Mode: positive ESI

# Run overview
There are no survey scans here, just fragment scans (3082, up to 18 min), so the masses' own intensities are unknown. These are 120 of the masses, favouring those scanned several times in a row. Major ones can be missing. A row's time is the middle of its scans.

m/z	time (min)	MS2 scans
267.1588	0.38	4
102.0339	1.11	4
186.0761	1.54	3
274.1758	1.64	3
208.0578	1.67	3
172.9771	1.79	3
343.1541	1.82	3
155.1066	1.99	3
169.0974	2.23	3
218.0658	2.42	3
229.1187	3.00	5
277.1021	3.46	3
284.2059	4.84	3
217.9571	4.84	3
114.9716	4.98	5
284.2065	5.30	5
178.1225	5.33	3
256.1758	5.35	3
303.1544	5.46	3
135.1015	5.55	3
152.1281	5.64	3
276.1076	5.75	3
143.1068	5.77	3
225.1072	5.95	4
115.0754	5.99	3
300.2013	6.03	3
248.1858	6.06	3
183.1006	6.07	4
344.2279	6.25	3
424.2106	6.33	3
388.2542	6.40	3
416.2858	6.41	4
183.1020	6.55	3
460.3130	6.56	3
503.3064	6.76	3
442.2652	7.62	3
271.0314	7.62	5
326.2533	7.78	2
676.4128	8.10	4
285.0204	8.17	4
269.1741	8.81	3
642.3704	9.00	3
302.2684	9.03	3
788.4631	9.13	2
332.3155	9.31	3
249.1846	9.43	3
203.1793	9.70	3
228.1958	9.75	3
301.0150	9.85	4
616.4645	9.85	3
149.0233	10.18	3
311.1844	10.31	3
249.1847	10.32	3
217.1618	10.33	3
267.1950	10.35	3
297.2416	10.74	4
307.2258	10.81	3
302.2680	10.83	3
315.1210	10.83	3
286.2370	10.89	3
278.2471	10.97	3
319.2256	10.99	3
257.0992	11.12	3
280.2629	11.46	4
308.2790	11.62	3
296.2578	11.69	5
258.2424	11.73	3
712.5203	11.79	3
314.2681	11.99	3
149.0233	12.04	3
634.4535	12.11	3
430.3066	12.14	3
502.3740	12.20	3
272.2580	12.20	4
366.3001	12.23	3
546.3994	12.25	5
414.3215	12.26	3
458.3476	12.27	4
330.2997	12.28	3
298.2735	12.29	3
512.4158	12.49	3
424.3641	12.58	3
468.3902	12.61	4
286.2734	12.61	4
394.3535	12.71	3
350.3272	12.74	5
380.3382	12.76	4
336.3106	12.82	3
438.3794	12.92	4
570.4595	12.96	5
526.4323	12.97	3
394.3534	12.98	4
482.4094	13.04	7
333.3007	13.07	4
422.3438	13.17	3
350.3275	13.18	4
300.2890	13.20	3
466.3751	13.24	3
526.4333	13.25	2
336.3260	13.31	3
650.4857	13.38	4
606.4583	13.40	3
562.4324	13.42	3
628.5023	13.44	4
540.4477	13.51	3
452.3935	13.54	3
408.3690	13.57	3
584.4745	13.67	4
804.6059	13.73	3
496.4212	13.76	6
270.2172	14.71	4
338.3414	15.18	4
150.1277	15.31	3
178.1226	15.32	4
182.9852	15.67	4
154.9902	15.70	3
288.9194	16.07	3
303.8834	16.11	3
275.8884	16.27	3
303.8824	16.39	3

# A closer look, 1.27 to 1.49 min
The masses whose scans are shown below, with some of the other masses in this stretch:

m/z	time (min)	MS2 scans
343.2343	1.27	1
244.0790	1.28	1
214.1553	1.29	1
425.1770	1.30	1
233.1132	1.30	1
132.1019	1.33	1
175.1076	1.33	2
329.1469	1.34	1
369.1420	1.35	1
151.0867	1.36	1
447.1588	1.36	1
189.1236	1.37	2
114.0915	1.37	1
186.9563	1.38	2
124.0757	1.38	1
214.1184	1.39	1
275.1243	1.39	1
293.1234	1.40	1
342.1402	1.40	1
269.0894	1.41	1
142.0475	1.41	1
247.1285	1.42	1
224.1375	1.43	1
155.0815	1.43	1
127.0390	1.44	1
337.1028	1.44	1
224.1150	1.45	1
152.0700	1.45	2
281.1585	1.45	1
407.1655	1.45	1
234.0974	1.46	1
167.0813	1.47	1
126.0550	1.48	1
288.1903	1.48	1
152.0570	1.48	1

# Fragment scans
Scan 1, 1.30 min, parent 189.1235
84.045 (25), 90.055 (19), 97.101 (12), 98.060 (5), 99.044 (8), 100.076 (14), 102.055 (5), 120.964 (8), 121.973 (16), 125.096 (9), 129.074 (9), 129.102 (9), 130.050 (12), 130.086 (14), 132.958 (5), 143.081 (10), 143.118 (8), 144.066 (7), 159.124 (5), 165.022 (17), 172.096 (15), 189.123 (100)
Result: Ion C8H17N2O3+, likely [M+H]+ of C8H16N2O3; structure open.
Peak assignments: 84.045: C4H6NO+; 90.055: C3H8NO2+ (C5H9NO lost); 97.101: C7H13+ (CH4N2O3 lost); 98.060: C5H8NO+ (C3H9NO2 lost); 99.044: C5H7O2+ (C3H10N2O lost); 100.076: C5H10NO+ (C3H7NO2 lost); 102.055: C4H8NO2+ (C4H9NO lost); 129.102: C6H13N2O+ (C2H4O2 lost); 130.050: C5H8NO3+ (C3H9N lost); 130.086: C6H12NO2+ (C2H5NO lost); 143.081: C6H11N2O2+ (C2H6O lost); 143.118: C7H15N2O+ (CH2O2 lost); 144.066: C6H10NO3+ (C2H7N lost); 172.096: C8H14NO3+ (NH3 lost); 189.123: C8H17N2O3+ precursor
Ranked candidates for C8H16N2O3 [M+H]+: 2-(5-aminopentanoylamino)propanoic acid, CC(NC(=O)CCCCN)C(=O)O, p=28%; N-alpha-acetyllysine, CC(=O)NC(CCCCN)C(=O)O, p=3%; not listed, p=69%

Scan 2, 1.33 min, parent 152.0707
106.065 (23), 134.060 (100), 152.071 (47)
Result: Ion C8H10NO2+, likely [M+H]+ of C8H9NO2; structure open.
Peak assignments: 106.065: C7H8N+ (CH2O2 lost); 134.060: C8H8NO+ (H2O lost); 152.071: C8H10NO2+ precursor

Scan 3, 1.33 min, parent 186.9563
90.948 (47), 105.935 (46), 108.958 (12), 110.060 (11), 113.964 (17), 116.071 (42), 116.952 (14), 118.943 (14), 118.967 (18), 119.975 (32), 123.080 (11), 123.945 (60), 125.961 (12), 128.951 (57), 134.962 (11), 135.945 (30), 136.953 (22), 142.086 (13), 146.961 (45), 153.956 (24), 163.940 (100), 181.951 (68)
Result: Reads as inorganic or metal-containing ion.

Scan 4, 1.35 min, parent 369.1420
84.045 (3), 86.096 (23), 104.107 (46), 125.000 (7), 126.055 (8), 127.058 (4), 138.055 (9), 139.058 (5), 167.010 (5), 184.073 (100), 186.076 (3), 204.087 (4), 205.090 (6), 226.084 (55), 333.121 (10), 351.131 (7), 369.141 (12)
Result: Losses from the precursor: 2 H2O to 333.121. By mass alone: 104.107 C5H14NO+, 86.096 C5H12N+. Often a marker: 104.107 (choline); isomers are possible. Candidate ion formulas, none certain: C18H22N2NaO5+ 0.24. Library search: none.

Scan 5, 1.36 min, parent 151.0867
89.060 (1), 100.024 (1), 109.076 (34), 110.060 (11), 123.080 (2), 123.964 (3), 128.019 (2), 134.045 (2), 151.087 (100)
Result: Ion formula C8H11N2O+; adduct and structure open.
Peak assignments: 109.076: C6H9N2+ (C2H2O lost); 110.060: C6H8NO+ (C2H3N lost); 151.087: C8H11N2O+ precursor

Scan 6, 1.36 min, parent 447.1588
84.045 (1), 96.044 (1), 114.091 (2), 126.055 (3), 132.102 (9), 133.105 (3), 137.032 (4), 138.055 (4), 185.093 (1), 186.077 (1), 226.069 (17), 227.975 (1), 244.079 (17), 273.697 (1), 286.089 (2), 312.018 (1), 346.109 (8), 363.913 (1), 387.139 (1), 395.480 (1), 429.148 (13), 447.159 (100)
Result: [M+Na]+ of C16H28N2O11, probably NAGOS-2, CC(=O)NC1C(O)OC(CO)C(OC2OC(CO)C(O)C(O)C2NC(C)=O)C1O. Class: Organooxygen compounds.
Peak assignments: 84.045: C4H6NO+; 96.044: C5H6NO+; 114.091: C6H12NO+; 126.055: C6H8NO2+; 132.102: C6H14NO2+; 137.032: C4H6N2NaO2+; 138.055: C7H8NO2+; 186.077: C8H12NO4+; 226.069: C8H13NNaO5+; 227.975: C5H3NNaO8+; 244.079: C8H15NNaO6+; 286.089: C10H17NNaO7+; 346.109: C12H21NNaO9+; 429.148: C16H26N2NaO10+ (H2O lost); 447.159: C16H28N2NaO11+ precursor
Ranked candidates for C16H28N2O11 [M+Na]+: NAGOS-2, CC(=O)NC1C(O)OC(CO)C(OC2OC(CO)C(O)C(O)C2NC(C)=O)C1O, p=74%; CC(=O)NC1C(O)OC(COC2OC(CO)C(O)C(O)C2NC(C)=O)C(O)C1O, p=4%; not listed, p=22%

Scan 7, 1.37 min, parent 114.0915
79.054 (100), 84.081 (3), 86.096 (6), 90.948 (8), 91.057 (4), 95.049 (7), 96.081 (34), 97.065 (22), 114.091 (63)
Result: Ion formula C6H12NO+; adduct and structure open.
Peak assignments: 79.054: C6H7+ (H2O + NH3 lost); 86.096: C5H12N+ (CO lost); 96.081: C6H10N+ (H2O lost); 97.065: C6H9O+ (NH3 lost); 114.091: C6H12NO+ precursor

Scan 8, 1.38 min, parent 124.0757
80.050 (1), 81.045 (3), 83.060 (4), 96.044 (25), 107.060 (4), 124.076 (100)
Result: Ion formula probably C7H10NO+. Another ion of the same compound would help confirm this.
Peak assignments: 96.044: C5H6NO+ (C2H4 lost); 124.076: C7H10NO+ precursor

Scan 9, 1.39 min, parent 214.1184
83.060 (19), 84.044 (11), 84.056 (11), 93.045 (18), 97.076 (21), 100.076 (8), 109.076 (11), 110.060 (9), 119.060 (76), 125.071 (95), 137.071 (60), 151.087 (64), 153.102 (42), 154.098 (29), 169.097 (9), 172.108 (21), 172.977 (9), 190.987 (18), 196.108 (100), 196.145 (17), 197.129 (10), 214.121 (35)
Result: Ion C9H16N3O3+, likely [M+H]+ of C9H15N3O3; structure open.
Peak assignments: 83.060: C4H7N2+; 84.044: C4H6NO+; 84.056: C3H6N3+; 93.045: C5H5N2+; 97.076: C5H9N2+; 100.076: C5H10NO+; 109.076: C6H9N2+; 110.060: C6H8NO+; 119.060: C7H7N2+; 125.071: C6H9N2O+ (C3H7NO2 lost); 137.071: C7H9N2O+ (C2H7NO2 lost); 151.087: C8H11N2O+ (CH5NO2 lost); 153.102: C8H13N2O+ (CH3NO2 lost); 154.098: C7H12N3O+ (C2H4O2 lost); 169.097: C8H13N2O2+ (CH3NO lost); 172.108: C7H14N3O2+ (C2H2O lost); 196.108: C9H14N3O2+ (H2O lost); 214.121: C9H16N3O3+ precursor

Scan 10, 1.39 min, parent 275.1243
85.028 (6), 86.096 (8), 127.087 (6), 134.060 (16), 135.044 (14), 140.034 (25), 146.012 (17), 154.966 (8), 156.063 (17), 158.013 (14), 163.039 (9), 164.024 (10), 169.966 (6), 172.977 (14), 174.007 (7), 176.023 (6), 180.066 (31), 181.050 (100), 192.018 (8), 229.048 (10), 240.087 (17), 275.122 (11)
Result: Ion formula probably C11H19N2O6+. Another ion of the same compound would help confirm this.
Peak assignments: 85.028: C4H5O2+; 86.096: C5H12N+; 127.087: C6H11N2O+; 134.060: C8H8NO+; 135.044: C8H7O2+; 140.034: C6H6NO3+; 163.039: C9H7O3+; 180.066: C9H10NO3+; 181.050: C9H9O4+; 240.087: C11H14NO5+ (H2O + NH3 lost); 275.122: C11H19N2O6+ precursor

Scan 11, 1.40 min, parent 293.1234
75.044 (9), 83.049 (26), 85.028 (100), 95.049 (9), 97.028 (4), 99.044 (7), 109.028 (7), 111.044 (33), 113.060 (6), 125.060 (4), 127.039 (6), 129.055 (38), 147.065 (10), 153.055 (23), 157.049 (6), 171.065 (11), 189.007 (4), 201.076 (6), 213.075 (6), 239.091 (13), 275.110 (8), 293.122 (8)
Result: Ion formula C12H21O8+; adduct and structure open.
Peak assignments: 75.044: C3H7O2+; 83.049: C5H7O+; 85.028: C4H5O2+; 95.049: C6H7O+; 97.028: C5H5O2+; 99.044: C5H7O2+; 109.028: C6H5O2+; 111.044: C6H7O2+; 113.060: C6H9O2+; 125.060: C7H9O2+; 127.039: C6H7O3+; 129.055: C6H9O3+; 147.065: C6H11O4+; 153.055: C8H9O3+; 157.049: C7H9O4+; 171.065: C8H11O4+; 201.076: C9H13O5+ (C3H8O3 lost); 213.075: C10H13O5+; 239.091: C12H15O5+ (3 H2O lost); 293.122: C12H21O8+ precursor

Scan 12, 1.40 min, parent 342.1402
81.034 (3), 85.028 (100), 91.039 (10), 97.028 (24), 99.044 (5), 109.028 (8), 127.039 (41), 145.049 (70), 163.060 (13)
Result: Ion C12H24NO10+, likely [M+NH4]+ of C12H20O10; structure open.
Peak assignments: 85.028: C4H5O2+; 91.039: C3H7O3+; 97.028: C5H5O2+; 99.044: C5H7O2+; 109.028: C6H5O2+; 127.039: C6H7O3+; 145.049: C6H9O4+; 163.060: C6H11O5+
Ranked candidates for C12H20O10 [M+NH4]+: bis-fructose 2',1:2,1'-dianhydride, OCC1OC2(COC3(CO2)OC(CO)C(O)C3O)C(O)C1O, p=11%; OCC1OC(O)C(O)C(O)C1OC1OC2COC(C2O)C1O, p=10%; OCC1OC2OCC3(OCC(O)C(O)C3O)OC2C(O)C1O, p=10%; OCC1OC2OC3C(OC(CO)C(O)C3O)OC2C(O)C1O, p=10%; OCC1OC2OCC3(OC(CO)C(O)C3O)OC2C(O)C1O, p=9%; not listed, p=50%

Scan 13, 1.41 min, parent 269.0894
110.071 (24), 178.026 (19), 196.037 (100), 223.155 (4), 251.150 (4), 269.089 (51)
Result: Ion formula probably C13H14N2NaO3+.
Peak assignments: 196.037: C10H7NNaO2+ (C3H7NO lost); 269.089: C13H14N2NaO3+ precursor
Ranked candidates for C13H14N2O3 [M+Na]+: N-(2,3-dihydroxypropyl)quinoline-8-carboxamide, O=C(NCC(O)CO)c1cccc2cccnc12, p=13%; not listed, p=87%

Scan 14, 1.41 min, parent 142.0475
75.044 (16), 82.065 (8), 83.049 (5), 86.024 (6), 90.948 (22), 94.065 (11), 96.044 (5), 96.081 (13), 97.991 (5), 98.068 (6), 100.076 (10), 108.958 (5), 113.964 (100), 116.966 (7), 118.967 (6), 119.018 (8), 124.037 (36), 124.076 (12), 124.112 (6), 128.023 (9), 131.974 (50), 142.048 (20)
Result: Losses from the precursor: H2O to 124.037. By mass alone: 86.024 C3H4NO2+, 75.044 C3H7O2+. Formula: undetermined. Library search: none.

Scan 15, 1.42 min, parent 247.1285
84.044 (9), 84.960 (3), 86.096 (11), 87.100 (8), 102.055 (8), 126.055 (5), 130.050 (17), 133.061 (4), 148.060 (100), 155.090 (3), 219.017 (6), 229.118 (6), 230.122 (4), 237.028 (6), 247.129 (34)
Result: Ion C10H19N2O5+, likely [M+H]+ of C10H18N2O5; structure open. Class: Carboxylic acids and derivatives.
Peak assignments: 84.044: C4H6NO+; 86.096: C5H12N+; 102.055: C4H8NO2+; 126.055: C6H8NO2+; 130.050: C5H8NO3+; 133.061: C4H9N2O3+; 148.060: C5H10NO4+ (C5H9NO lost); 229.118: C10H17N2O4+ (H2O lost); 247.129: C10H19N2O5+ precursor

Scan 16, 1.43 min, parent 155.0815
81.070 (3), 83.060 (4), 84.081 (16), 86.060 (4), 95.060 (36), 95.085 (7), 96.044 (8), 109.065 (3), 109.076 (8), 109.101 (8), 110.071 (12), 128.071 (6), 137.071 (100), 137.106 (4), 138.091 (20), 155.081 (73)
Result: Ion C7H11N2O2+, likely [M+H]+ of C7H10N2O2; structure open.
Peak assignments: 84.081: C5H10N+ (C2HNO2 lost); 86.060: C4H8NO+ (C3H3NO lost); 95.060: C5H7N2+ (C2H4O2 lost); 96.044: C5H6NO+ (C2H5NO lost); 109.076: C6H9N2+ (CH2O2 lost); 128.071: C6H10NO2+ (HCN lost); 137.071: C7H9N2O+ (H2O lost); 155.081: C7H11N2O2+ precursor

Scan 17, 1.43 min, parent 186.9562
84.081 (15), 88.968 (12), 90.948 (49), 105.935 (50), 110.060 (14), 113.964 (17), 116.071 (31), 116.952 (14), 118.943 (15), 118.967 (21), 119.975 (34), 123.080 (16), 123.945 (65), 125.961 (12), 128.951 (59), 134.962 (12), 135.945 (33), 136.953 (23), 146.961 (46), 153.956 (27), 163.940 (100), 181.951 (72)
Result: Reads as inorganic or metal-containing ion.

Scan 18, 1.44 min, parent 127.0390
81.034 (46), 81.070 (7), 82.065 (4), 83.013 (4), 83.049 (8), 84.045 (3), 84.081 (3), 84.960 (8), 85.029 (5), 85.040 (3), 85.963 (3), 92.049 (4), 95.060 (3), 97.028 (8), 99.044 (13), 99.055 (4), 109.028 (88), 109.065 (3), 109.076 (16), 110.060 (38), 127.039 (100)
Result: Ion formula C6H7O3+; adduct and structure open. A better scan would help confirm this.
Peak assignments: 81.034: C5H5O+ (CH2O2 lost); 83.013: C4H3O2+ (C2H4O lost); 83.049: C5H7O+ (CO2 lost); 85.029: C4H5O2+ (C2H2O lost); 97.028: C5H5O2+ (CH2O lost); 99.044: C5H7O2+ (CO lost); 109.028: C6H5O2+ (H2O lost); 127.039: C6H7O3+ precursor

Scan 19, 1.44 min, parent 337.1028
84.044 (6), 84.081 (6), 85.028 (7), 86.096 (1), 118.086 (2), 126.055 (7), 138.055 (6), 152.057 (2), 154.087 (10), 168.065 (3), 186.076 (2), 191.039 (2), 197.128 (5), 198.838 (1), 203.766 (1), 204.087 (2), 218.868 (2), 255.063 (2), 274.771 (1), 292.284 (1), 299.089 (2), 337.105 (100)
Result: By mass alone: 154.087 C8H12NO2+, 118.086 C5H12NO2+, 86.096 C5H12N+, 85.028 C4H5O2+, 84.081 C5H10N+, 84.044 C4H6NO+. Often a marker: 84.081 (lysine or pipecolate immonium), 84.044 (glutamate or glutamine fragment); isomers are possible. Candidate ion formulas, none certain: C15H17N2O7+ 0.39. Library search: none.

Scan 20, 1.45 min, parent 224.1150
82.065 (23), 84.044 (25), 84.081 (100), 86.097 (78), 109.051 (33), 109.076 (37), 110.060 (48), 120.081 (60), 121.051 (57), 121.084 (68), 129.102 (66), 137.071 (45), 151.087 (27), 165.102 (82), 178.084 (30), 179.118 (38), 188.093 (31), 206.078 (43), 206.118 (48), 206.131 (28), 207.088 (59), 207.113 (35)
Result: Losses from the precursor: NH3 to 207.088. Candidate ion formulas, none certain: C9H14N5O2+ 0.54. If C9H14N5O2+: assigned ions: 207.088 C9H11N4O2+, 188.093 C9H10N5+, 151.087 C8H11N2O+, 137.071 C7H9N2O+, 129.102 C6H13N2O+, 121.051 C5H5N4+, 110.060 C6H8NO+, 109.076 C6H9N2+, 109.051 C4H5N4+, 86.097 C5H12N+, 84.081 C5H10N+, 84.044 C4H6NO+, 82.065 C5H8N+. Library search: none.

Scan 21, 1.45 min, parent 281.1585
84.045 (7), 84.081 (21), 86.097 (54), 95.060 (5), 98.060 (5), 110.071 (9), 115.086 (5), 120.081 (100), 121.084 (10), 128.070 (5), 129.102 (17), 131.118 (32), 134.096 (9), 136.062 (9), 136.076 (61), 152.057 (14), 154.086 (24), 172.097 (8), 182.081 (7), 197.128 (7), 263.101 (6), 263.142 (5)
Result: By mass alone: 115.086 C5H11N2O+, 95.060 C5H7N2+, 86.097 C5H12N+, 84.081 C5H10N+, 84.045 C4H6NO+. Often a marker: 86.097 (leucine or isoleucine immonium), 84.081 (lysine or pipecolate immonium); isomers are possible. Formula: undetermined. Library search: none.

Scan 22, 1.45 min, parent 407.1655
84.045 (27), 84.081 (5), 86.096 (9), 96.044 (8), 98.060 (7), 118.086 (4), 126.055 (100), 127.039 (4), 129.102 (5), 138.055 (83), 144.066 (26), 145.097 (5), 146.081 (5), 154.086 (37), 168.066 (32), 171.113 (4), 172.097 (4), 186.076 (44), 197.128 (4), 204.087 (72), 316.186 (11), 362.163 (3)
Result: Ion formula C16H27N2O10+; adduct and structure open. Class: Organooxygen compounds.
Peak assignments: 84.045: C4H6NO+; 84.081: C5H10N+; 86.096: C5H12N+; 96.044: C5H6NO+; 98.060: C5H8NO+; 118.086: C5H12NO2+; 126.055: C6H8NO2+; 129.102: C6H13N2O+; 138.055: C7H8NO2+; 144.066: C6H10NO3+; 145.097: C6H13N2O2+; 146.081: C6H12NO3+; 154.086: C8H12NO2+; 168.066: C8H10NO3+; 186.076: C8H12NO4+; 204.087: C8H14NO5+

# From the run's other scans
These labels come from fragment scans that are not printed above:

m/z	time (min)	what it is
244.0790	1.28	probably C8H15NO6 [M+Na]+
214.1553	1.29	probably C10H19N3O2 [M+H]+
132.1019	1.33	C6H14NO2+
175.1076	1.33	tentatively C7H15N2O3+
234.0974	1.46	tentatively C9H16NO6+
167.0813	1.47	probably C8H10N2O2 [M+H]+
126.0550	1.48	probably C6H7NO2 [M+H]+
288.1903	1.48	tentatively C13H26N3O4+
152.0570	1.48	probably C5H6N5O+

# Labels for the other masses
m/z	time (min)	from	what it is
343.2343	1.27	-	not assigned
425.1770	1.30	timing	probably [M+H]+ of the molecule that gives 447.1588 (likely NAGOS-2)
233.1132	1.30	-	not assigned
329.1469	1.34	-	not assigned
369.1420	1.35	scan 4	not assigned
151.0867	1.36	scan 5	C8H11N2O+
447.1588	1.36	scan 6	likely NAGOS-2, C16H28N2O11 [M+Na]+
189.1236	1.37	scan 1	probably C8H16N2O3 [M+H]+
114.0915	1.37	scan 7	C6H12NO+
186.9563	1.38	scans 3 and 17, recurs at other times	probably an inorganic or metal-containing ion (perhaps background, or a peak's tail)
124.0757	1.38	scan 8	tentatively C7H10NO+
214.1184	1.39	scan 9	probably C9H15N3O3 [M+H]+
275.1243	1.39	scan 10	tentatively C11H19N2O6+
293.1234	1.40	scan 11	C12H21O8+
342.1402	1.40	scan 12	probably C12H20O10 [M+NH4]+
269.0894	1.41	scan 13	tentatively C13H14N2NaO3+
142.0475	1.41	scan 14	not assigned
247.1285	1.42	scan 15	probably C10H18N2O5 [M+H]+
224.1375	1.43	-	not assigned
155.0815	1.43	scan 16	probably C7H10N2O2 [M+H]+
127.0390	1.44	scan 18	probably C6H7O3+
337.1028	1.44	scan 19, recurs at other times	not assigned (perhaps background, or a peak's tail)
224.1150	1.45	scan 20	not assigned
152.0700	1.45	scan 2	probably C8H9NO2 [M+H]+
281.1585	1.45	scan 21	not assigned
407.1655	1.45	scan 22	C16H27N2O10+

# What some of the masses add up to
- At 1.36 min, 2 masses probably come from one molecule, likely NAGOS-2 (C16H28N2O11): 447.1588 [M+Na]+ and 425.1770 [M+H]+.